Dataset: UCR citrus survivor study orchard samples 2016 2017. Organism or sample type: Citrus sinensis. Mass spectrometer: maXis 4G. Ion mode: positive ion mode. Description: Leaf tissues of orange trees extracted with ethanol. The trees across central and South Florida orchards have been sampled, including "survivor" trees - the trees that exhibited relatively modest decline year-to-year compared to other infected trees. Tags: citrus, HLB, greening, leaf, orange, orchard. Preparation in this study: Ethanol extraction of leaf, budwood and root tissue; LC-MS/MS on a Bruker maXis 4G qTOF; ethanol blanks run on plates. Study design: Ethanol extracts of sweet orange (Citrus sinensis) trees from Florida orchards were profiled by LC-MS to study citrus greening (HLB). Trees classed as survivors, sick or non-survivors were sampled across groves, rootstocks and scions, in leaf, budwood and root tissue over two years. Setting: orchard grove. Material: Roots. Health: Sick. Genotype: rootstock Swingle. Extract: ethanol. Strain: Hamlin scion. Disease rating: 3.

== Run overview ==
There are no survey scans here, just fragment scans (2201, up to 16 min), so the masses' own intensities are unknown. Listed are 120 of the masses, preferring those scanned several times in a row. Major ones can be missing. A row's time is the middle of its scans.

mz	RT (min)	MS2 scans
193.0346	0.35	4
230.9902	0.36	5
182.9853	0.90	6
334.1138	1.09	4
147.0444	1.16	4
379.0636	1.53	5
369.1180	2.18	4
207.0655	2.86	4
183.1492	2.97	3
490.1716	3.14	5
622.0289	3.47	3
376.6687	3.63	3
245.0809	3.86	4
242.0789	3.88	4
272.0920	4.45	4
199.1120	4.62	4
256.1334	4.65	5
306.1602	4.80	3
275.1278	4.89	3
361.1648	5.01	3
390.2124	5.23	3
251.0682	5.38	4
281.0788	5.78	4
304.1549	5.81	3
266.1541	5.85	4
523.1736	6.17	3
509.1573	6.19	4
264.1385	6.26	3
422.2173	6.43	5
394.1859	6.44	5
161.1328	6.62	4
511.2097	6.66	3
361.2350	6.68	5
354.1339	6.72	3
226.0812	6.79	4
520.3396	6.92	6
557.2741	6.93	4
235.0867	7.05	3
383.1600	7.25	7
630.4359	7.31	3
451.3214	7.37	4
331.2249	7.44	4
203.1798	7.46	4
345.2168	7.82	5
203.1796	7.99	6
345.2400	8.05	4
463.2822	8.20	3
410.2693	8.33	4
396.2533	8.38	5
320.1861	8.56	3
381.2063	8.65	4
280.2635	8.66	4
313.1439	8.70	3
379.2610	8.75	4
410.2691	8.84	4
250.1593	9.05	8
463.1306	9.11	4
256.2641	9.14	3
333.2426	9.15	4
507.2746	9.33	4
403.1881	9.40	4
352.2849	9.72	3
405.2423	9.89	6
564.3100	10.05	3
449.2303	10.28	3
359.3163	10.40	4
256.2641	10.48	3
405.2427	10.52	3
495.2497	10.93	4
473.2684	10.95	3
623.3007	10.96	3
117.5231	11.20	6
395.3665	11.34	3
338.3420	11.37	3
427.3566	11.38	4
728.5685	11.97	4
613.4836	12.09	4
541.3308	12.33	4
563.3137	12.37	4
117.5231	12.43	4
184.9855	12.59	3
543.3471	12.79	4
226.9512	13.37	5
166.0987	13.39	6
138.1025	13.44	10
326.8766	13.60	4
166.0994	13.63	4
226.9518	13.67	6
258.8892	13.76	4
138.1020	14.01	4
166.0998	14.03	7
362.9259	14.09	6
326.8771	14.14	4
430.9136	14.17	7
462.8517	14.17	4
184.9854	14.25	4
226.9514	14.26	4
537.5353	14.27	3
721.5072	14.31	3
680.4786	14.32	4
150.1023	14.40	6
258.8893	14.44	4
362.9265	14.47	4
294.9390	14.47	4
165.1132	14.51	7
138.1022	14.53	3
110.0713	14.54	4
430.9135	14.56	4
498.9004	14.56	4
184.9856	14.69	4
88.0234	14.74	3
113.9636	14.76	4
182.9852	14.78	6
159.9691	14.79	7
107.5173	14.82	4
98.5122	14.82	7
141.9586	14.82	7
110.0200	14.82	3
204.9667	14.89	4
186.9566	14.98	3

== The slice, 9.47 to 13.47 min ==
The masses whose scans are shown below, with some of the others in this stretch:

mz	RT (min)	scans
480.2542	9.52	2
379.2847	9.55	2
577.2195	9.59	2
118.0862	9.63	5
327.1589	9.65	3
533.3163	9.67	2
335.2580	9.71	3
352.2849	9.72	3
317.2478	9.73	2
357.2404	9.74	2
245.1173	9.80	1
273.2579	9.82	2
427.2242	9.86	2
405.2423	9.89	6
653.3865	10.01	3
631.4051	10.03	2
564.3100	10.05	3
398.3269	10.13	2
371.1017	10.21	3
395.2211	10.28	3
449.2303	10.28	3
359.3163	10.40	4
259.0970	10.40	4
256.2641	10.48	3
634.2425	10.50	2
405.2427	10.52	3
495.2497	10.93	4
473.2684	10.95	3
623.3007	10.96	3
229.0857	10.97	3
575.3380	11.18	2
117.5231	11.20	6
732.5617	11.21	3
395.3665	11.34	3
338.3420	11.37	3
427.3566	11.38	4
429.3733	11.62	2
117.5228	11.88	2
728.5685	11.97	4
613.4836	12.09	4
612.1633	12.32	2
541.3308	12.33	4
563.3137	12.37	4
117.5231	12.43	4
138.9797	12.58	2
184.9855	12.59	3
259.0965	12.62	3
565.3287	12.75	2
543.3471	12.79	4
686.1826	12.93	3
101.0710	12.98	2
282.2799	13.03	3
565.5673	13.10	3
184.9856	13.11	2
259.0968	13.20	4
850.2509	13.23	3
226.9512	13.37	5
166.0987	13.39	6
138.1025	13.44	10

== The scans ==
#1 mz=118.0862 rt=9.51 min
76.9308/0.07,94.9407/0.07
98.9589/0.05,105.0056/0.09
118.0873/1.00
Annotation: The ion is C5H12NO2+.

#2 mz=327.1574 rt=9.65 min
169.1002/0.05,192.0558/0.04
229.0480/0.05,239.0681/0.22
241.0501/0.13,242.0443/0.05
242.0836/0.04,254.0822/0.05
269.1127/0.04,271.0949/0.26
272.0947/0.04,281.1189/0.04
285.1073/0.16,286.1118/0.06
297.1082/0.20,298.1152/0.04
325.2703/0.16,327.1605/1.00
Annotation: The ion is C20H23O4+. A better scan would help confirm this.

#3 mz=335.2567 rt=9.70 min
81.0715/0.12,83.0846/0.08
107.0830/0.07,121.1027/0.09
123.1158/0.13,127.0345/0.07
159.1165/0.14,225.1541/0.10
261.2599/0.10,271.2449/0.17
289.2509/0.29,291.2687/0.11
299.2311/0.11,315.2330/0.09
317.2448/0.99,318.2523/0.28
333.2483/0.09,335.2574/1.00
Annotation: Tentative composition C21H35O3+. Confidence 0.84.
Assigned peaks:
  335.2574 = C21H35O3+ (precursor)
  317.2448 = C21H33O2+
  291.2687 = C20H35O+
  289.2509 = C20H33O+
  261.2599 = C19H33+
  159.1165 = C12H15+
  123.1158 = C9H15+
  83.0846 = C6H11+

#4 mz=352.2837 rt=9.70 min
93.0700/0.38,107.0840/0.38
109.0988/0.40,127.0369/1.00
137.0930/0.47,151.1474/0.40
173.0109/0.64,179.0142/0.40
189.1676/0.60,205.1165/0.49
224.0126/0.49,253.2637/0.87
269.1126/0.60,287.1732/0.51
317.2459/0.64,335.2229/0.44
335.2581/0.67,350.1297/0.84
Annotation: Tentative composition C21H38NO3+. Some main peaks are unassigned, so the spectrum may be mixed.

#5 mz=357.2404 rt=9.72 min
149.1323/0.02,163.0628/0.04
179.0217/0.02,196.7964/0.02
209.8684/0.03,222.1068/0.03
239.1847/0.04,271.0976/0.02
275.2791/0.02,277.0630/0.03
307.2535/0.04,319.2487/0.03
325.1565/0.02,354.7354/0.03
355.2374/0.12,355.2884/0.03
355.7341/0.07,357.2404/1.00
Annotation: The ion is C21H34NaO3+. Another ion of the same compound would help confirm this.

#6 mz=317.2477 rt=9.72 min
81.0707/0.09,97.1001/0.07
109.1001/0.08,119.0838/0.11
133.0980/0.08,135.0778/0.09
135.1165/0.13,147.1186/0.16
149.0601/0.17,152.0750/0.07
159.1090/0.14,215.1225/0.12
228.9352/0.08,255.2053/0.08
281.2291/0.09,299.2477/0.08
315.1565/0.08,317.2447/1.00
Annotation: The ion is C21H33O2+.

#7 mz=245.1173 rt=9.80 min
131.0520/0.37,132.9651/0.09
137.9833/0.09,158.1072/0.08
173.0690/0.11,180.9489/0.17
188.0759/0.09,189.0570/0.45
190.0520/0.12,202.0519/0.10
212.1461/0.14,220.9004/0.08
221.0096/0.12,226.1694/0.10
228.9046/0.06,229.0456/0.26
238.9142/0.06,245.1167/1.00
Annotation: The ion is C15H17O3+. Some main peaks are unassigned, so the spectrum may be mixed.

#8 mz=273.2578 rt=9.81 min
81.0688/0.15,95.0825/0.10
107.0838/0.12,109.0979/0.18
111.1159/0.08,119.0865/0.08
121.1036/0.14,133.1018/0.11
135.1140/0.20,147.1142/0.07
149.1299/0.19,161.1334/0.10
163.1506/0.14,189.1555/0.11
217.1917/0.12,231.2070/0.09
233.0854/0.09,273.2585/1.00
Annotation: The ion is C20H33+. Some main peaks are unassigned, so the spectrum may be mixed.

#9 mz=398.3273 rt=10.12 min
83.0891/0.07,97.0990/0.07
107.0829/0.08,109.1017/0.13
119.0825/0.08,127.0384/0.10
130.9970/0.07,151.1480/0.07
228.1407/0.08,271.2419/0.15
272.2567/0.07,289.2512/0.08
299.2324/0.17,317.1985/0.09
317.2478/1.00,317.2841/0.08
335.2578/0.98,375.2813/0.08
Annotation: The ion is C23H44NO4+. Confidence 0.92.
Assigned peaks:
  335.2578 = C21H35O3+
  317.2841 = C22H37O+
  317.2478 = C21H33O2+
  289.2512 = C20H33O+
  272.2567 = C16H34NO2+
  271.2419 = C20H31+
  151.1480 = C11H19+
  127.0384 = C6H7O3+
  109.1017 = C8H13+

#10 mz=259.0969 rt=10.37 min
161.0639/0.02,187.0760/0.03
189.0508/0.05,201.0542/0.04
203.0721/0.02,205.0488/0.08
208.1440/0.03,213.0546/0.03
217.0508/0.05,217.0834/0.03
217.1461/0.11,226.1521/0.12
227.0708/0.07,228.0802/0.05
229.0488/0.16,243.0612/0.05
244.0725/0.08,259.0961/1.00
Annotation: The ion is C15H15O4+. Confidence 0.97.
Assigned peaks:
  259.0961 = C15H15O4+ (precursor)
  229.0488 = C13H9O4+
  227.0708 = C14H11O3+
  217.0508 = C12H9O4+
  213.0546 = C13H9O3+
  205.0488 = C11H9O4+
  203.0721 = C12H11O3+
  201.0542 = C12H9O3+
  187.0760 = C12H11O2+
Candidates for C15H14O4 [M+H]+, with the chance of each:
  0.10 4-methoxy-8,8-dimethylpyrano[2,3-f]chromen-2-one, COc1cc(=O)oc2c3c(ccc12)OC(C)(C)C=C3
  0.06 5-Methoxyseselin, COc1cc2c(c3oc(=O)ccc13)C=CC(C)(C)O2
  0.05 Xanthoxyletin, COc1c2c(cc3oc(=O)ccc13)OC(C)(C)C=C2
  0.03 Alloxanthoxyletin, COc1cc2oc(=O)ccc2c2c1C=CC(C)(C)O2
  0.76 something else

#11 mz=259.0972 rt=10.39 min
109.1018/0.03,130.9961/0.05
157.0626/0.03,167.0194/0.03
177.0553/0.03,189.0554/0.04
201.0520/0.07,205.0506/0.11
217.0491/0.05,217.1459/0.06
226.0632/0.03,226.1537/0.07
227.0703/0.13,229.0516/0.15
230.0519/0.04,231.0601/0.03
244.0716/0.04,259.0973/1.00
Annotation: The ion is C15H15O4+. Confidence 0.95.
Assigned peaks:
  259.0973 = C15H15O4+ (precursor)
  229.0516 = C13H9O4+
  227.0703 = C14H11O3+
  217.0491 = C12H9O4+
  205.0506 = C11H9O4+
  189.0554 = C11H9O3+
  177.0553 = C10H9O3+

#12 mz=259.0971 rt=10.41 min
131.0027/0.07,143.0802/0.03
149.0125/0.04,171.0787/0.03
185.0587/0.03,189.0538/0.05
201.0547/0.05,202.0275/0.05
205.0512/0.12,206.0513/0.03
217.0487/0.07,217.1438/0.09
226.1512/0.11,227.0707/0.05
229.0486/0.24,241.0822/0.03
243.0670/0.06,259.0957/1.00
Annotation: The ion is C15H15O4+. Confidence 0.99.
Assigned peaks:
  259.0957 = C15H15O4+ (precursor)
  243.0670 = C14H11O4+
  229.0486 = C13H9O4+
  227.0707 = C14H11O3+
  217.0487 = C12H9O4+
  205.0512 = C11H9O4+
  201.0547 = C12H9O3+
  189.0538 = C11H9O3+
  185.0587 = C12H9O2+
Candidates for C15H14O4 [M+H]+, with the chance of each:
  0.10 5-Methoxyseselin, COc1cc2c(c3oc(=O)ccc13)C=CC(C)(C)O2
  0.06 Alloxanthoxyletin, COc1cc2oc(=O)ccc2c2c1C=CC(C)(C)O2
  0.04 4-methoxy-8,8-dimethylpyrano[2,3-f]chromen-2-one, COc1cc(=O)oc2c3c(ccc12)OC(C)(C)C=C3
  0.04 5-methoxy-2,2-dimethylpyrano[3,2-h]chromen-9-one, COc1cc2ccc(=O)oc2c2c1C=CC(C)(C)O2
  0.76 something else

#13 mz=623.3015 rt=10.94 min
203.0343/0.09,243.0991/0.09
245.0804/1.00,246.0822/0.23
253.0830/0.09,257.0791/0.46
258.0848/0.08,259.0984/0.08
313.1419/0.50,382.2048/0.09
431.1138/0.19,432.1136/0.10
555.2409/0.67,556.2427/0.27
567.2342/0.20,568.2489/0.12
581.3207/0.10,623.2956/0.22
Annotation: C39H43O7+; most likely C39H42O7 as [M+H]+. No structure assigned. Confidence 0.90.
Assigned peaks:
  623.2956 = C39H43O7+ (precursor)
  567.2342 = C35H35O7+
  555.2409 = C34H35O7+
  431.1138 = C25H19O7+
  313.1419 = C19H21O4+
  259.0984 = C15H15O4+
  257.0791 = C15H13O4+
  245.0804 = C14H13O4+
  203.0343 = C11H7O4+

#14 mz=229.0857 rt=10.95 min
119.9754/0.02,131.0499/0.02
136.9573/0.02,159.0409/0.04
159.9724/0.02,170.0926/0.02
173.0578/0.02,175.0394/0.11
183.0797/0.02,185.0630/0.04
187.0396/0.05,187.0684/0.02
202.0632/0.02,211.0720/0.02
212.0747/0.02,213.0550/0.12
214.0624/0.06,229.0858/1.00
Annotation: The ion is C14H13O3+. Confidence 1.00.
Assigned peaks:
  229.0858 = C14H13O3+ (precursor)
  213.0550 = C13H9O3+
  187.0396 = C11H7O3+
  183.0797 = C13H11O+
  175.0394 = C10H7O3+
  131.0499 = C9H7O+

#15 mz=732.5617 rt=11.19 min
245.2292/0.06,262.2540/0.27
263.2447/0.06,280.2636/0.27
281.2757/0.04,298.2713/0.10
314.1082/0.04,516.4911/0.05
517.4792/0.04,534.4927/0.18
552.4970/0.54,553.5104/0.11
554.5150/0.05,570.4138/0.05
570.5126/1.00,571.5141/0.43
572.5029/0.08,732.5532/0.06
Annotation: C40H78NO10+; most likely C40H77NO10 as [M+H]+. No structure assigned. Confidence 0.95. Class: Sphingolipids.
Assigned peaks:
  572.5029 = C37H66NO3+
  570.5126 = C34H68NO5+
  552.4970 = C34H66NO4+
  534.4927 = C34H64NO3+
  517.4792 = C31H65O5+
  314.1082 = C10H20NO10+
  280.2636 = C18H34NO+
  262.2540 = C18H32N+

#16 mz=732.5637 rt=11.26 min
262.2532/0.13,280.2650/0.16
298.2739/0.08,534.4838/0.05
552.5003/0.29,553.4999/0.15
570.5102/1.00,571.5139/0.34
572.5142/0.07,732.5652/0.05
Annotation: C40H78NO10+; most likely C40H77NO10 as [M+H]+. No structure assigned. Confidence 0.96. Class: Sphingolipids.
Assigned peaks:
  732.5652 = C40H78NO10+ (precursor)
  570.5102 = C34H68NO5+
  553.4999 = C38H65O2+
  552.5003 = C34H66NO4+
  534.4838 = C34H64NO3+
  298.2739 = C18H36NO2+
  280.2650 = C18H34NO+
  262.2532 = C18H32N+

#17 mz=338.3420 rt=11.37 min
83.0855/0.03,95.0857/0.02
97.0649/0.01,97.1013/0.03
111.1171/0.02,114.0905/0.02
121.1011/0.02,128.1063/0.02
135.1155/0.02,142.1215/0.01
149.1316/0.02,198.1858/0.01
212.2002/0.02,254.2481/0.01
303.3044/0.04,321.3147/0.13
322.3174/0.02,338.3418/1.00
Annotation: C22H43NO, seen as [M+H]+: FA 22:1 amide. The chain is known only by its carbons and double bonds.
Assigned peaks:
  338.3418 = C22H44NO+ (precursor)
  321.3147 = C22H41O+
  303.3044 = C22H39+
  254.2481 = C16H32NO+
  212.2002 = C13H26NO+
  198.1858 = C12H24NO+
  149.1316 = C11H17+
  142.1215 = C8H16NO+
  135.1155 = C10H15+
  128.1063 = C7H14NO+
  121.1011 = C9H13+
  114.0905 = C6H12NO+
  111.1171 = C8H15+
  97.1013 = C7H13+
  97.0649 = C6H9O+
  95.0857 = C7H11+
  83.0855 = C6H11+

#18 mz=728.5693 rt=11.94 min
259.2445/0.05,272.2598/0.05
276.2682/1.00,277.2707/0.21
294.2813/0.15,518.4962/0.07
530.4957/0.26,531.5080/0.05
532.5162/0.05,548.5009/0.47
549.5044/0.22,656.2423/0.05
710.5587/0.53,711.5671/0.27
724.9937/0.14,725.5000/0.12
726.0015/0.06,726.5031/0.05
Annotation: Lipid HexCer 35:2;O3 (C41H77NO9, [M+H]+); chains and positions are not fixed. Confidence 0.93.
Assigned peaks:
  710.5587 = C41H76NO8+
  548.5009 = C35H66NO3+
  530.4957 = C35H64NO2+
  518.4962 = C34H64NO2+
  294.2813 = C19H36NO+
  276.2682 = C19H34N+
  272.2598 = C16H34NO2+

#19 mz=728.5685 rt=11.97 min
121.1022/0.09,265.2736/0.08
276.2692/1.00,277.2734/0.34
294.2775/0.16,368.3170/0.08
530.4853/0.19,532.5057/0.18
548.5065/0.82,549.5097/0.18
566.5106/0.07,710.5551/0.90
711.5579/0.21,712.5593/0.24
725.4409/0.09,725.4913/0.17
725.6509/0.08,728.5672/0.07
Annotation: Lipid HexCer 35:2;O3 (C41H77NO9, [M+H]+); chains and positions are not fixed. Confidence 0.93.
Assigned peaks:
  728.5672 = C41H78NO9+ (precursor)
  710.5551 = C41H76NO8+
  566.5106 = C35H68NO4+
  548.5065 = C35H66NO3+
  532.5057 = C35H66NO2+
  368.3170 = C22H42NO3+
  294.2775 = C19H36NO+
  276.2692 = C19H34N+
  121.1022 = C9H13+

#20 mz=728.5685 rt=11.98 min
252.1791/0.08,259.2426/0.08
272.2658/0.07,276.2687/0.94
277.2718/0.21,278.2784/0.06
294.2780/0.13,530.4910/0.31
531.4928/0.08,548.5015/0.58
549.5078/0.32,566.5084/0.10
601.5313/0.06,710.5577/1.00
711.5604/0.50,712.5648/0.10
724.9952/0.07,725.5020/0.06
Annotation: Lipid HexCer 35:2;O3 (C41H77NO9, [M+H]+); chains and positions are not fixed. Confidence 0.95.
Assigned peaks:
  710.5577 = C41H76NO8+
  549.5078 = C39H65O+
  548.5015 = C35H66NO3+
  530.4910 = C35H64NO2+
  294.2780 = C19H36NO+
  276.2687 = C19H34N+
  259.2426 = C19H31+
  252.1791 = C11H26NO5+

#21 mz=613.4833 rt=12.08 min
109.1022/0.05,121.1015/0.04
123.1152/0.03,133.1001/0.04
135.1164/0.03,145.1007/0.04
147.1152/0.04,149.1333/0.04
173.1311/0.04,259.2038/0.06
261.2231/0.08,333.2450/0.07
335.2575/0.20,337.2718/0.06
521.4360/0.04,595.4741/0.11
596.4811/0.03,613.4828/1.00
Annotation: The ion is C39H65O5+. Confidence 1.00.
Assigned peaks:
  613.4828 = C39H65O5+ (precursor)
  595.4741 = C39H63O4+
  521.4360 = C36H57O2+
  337.2718 = C21H37O3+
  335.2575 = C21H35O3+
  333.2450 = C21H33O3+
  261.2231 = C18H29O+
  259.2038 = C18H27O+
  173.1311 = C13H17+
  149.1333 = C11H17+
  145.1007 = C11H13+
  135.1164 = C10H15+
  133.1001 = C10H13+
  121.1015 = C9H13+
  109.1022 = C8H13+

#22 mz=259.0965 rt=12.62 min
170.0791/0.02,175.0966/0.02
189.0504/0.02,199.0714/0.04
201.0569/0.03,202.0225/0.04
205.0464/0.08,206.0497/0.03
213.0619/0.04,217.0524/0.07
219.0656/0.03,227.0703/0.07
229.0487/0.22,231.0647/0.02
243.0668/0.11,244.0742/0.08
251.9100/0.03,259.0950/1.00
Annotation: The ion is C15H15O4+. Confidence 1.00. Class: Coumarins and derivatives.
Assigned peaks:
  259.0950 = C15H15O4+ (precursor)
  243.0668 = C14H11O4+
  231.0647 = C13H11O4+
  229.0487 = C13H9O4+
  227.0703 = C14H11O3+
  219.0656 = C12H11O4+
Candidates for C15H14O4 [M+H]+, with the chance of each:
  0.07 Xanthoxyletin, COc1c2c(cc3oc(=O)ccc13)OC(C)(C)C=C2
  0.06 Alloxanthoxyletin, COc1cc2oc(=O)ccc2c2c1C=CC(C)(C)O2
  0.06 Luvangetin, COc1c2c(cc3ccc(=O)oc13)C=CC(C)(C)O2
  0.81 something else

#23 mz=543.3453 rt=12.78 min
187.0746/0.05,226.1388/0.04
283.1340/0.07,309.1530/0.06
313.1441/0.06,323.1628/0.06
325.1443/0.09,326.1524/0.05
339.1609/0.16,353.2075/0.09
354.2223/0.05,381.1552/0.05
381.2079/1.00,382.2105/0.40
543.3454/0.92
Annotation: Ranked ion formulas (unconfirmed): C28H51N2O6S+ 0.23.

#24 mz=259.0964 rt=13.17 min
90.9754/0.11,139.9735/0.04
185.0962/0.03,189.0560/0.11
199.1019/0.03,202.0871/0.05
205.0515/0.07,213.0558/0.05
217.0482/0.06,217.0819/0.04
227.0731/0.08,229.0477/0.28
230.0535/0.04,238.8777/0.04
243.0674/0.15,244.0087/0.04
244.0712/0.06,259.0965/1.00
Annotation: The ion is C15H15O4+. Confidence 0.99.
Assigned peaks:
  259.0965 = C15H15O4+ (precursor)
  243.0674 = C14H11O4+
  229.0477 = C13H9O4+
  217.0482 = C12H9O4+
  213.0558 = C13H9O3+
  189.0560 = C11H9O3+
  185.0962 = C13H13O+
Candidates for C15H14O4 [M+H]+, with the chance of each:
  0.10 5-Methoxyseselin, COc1cc2c(c3oc(=O)ccc13)C=CC(C)(C)O2
  0.08 4-methoxy-8,8-dimethylpyrano[2,3-f]chromen-2-one, COc1cc(=O)oc2c3c(ccc12)OC(C)(C)C=C3
  0.05 Xanthoxyletin, COc1c2c(cc3oc(=O)ccc13)OC(C)(C)C=C2
  0.77 something else

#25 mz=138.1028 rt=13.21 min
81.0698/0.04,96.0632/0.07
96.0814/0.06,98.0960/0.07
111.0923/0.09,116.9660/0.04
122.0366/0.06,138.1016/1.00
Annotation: C7H12N3+; most likely C7H11N3 as [M+H]+. No structure assigned. Confidence 0.93.
Assigned peaks:
  138.1016 = C7H12N3+ (precursor)
  111.0923 = C6H11N2+
  98.0960 = C6H12N+
  96.0814 = C6H10N+
  81.0698 = C6H9+
Candidates for C7H11N3 [M+H]+, with the chance of each:
  0.19 5-ethyl-5-methyl-1,2,4-triazepine, CCC1(C)C=CN=NC=N1
  0.09 2,4,6-triaminotoluene, Cc1c(N)cc(N)cc1N
  0.03 6,7-diazabicyclo[3.2.2]non-6-en-3-imine, N=C1CC2CCC(C1)N=N2
  0.69 something else

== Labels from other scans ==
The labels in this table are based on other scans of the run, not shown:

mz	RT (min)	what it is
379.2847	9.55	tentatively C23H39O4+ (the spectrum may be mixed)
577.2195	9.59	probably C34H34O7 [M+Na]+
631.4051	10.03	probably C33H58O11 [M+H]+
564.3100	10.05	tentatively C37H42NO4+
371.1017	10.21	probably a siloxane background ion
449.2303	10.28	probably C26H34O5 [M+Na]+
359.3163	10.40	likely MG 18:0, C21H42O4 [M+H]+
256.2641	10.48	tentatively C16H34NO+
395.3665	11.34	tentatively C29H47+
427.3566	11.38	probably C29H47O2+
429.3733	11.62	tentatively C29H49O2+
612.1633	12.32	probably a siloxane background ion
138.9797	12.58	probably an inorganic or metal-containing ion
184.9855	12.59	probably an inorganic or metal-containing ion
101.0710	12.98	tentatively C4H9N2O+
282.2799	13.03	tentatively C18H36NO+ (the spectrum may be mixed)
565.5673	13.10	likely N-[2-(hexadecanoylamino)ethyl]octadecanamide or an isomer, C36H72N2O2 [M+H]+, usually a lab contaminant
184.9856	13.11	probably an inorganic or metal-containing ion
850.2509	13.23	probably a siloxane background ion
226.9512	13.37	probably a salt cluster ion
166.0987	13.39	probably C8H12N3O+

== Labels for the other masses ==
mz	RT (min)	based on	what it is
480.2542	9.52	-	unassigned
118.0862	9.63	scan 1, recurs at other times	probably C5H12NO2+ (perhaps background, or a peak's tail)
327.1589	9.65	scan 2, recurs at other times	probably C20H23O4+ (perhaps background, or a peak's tail)
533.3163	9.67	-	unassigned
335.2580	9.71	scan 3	tentatively C21H35O3+
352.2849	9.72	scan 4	tentatively C21H38NO3+ (the spectrum may be mixed)
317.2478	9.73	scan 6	probably C21H33O2+
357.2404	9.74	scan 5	probably C21H34NaO3+
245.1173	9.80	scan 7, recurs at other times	probably C15H17O3+ (the spectrum may be mixed) (perhaps background, or a peak's tail)
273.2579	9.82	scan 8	probably C20H33+ (the spectrum may be mixed)
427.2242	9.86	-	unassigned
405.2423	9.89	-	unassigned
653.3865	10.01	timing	probably [M+Na]+ of the molecule that gives 631.4051 (C33H58O11)
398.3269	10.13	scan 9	C23H44NO4+
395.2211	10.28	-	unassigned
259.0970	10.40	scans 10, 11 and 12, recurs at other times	C15H15O4+ (perhaps background, or a peak's tail)
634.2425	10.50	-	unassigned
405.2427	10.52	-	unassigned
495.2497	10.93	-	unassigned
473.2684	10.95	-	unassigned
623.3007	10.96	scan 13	probably C39H42O7 [M+H]+
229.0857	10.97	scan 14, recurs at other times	C14H13O3+ (perhaps background, or a peak's tail)
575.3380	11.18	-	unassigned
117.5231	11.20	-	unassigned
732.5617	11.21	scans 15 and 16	probably C40H77NO10 [M+H]+
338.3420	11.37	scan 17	putatively FA 22:1 amide, C22H43NO [M+H]+, usually a lab contaminant
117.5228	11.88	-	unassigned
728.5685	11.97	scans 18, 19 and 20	HexCer 35:2;O3, C41H77NO9 [M+H]+
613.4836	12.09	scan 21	C39H65O5+
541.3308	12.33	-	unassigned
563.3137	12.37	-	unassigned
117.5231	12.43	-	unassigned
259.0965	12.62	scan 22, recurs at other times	C15H15O4+ (perhaps background, or a peak's tail)
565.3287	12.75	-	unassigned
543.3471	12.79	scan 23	unassigned
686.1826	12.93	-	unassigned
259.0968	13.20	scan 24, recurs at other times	C15H15O4+ (perhaps background, or a peak's tail)
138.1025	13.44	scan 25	probably C7H11N3 [M+H]+

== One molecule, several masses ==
- At 10.03 min, 2 masses probably come from one molecule, C33H58O11: 631.4051 [M+H]+ and 653.3865 [M+Na]+.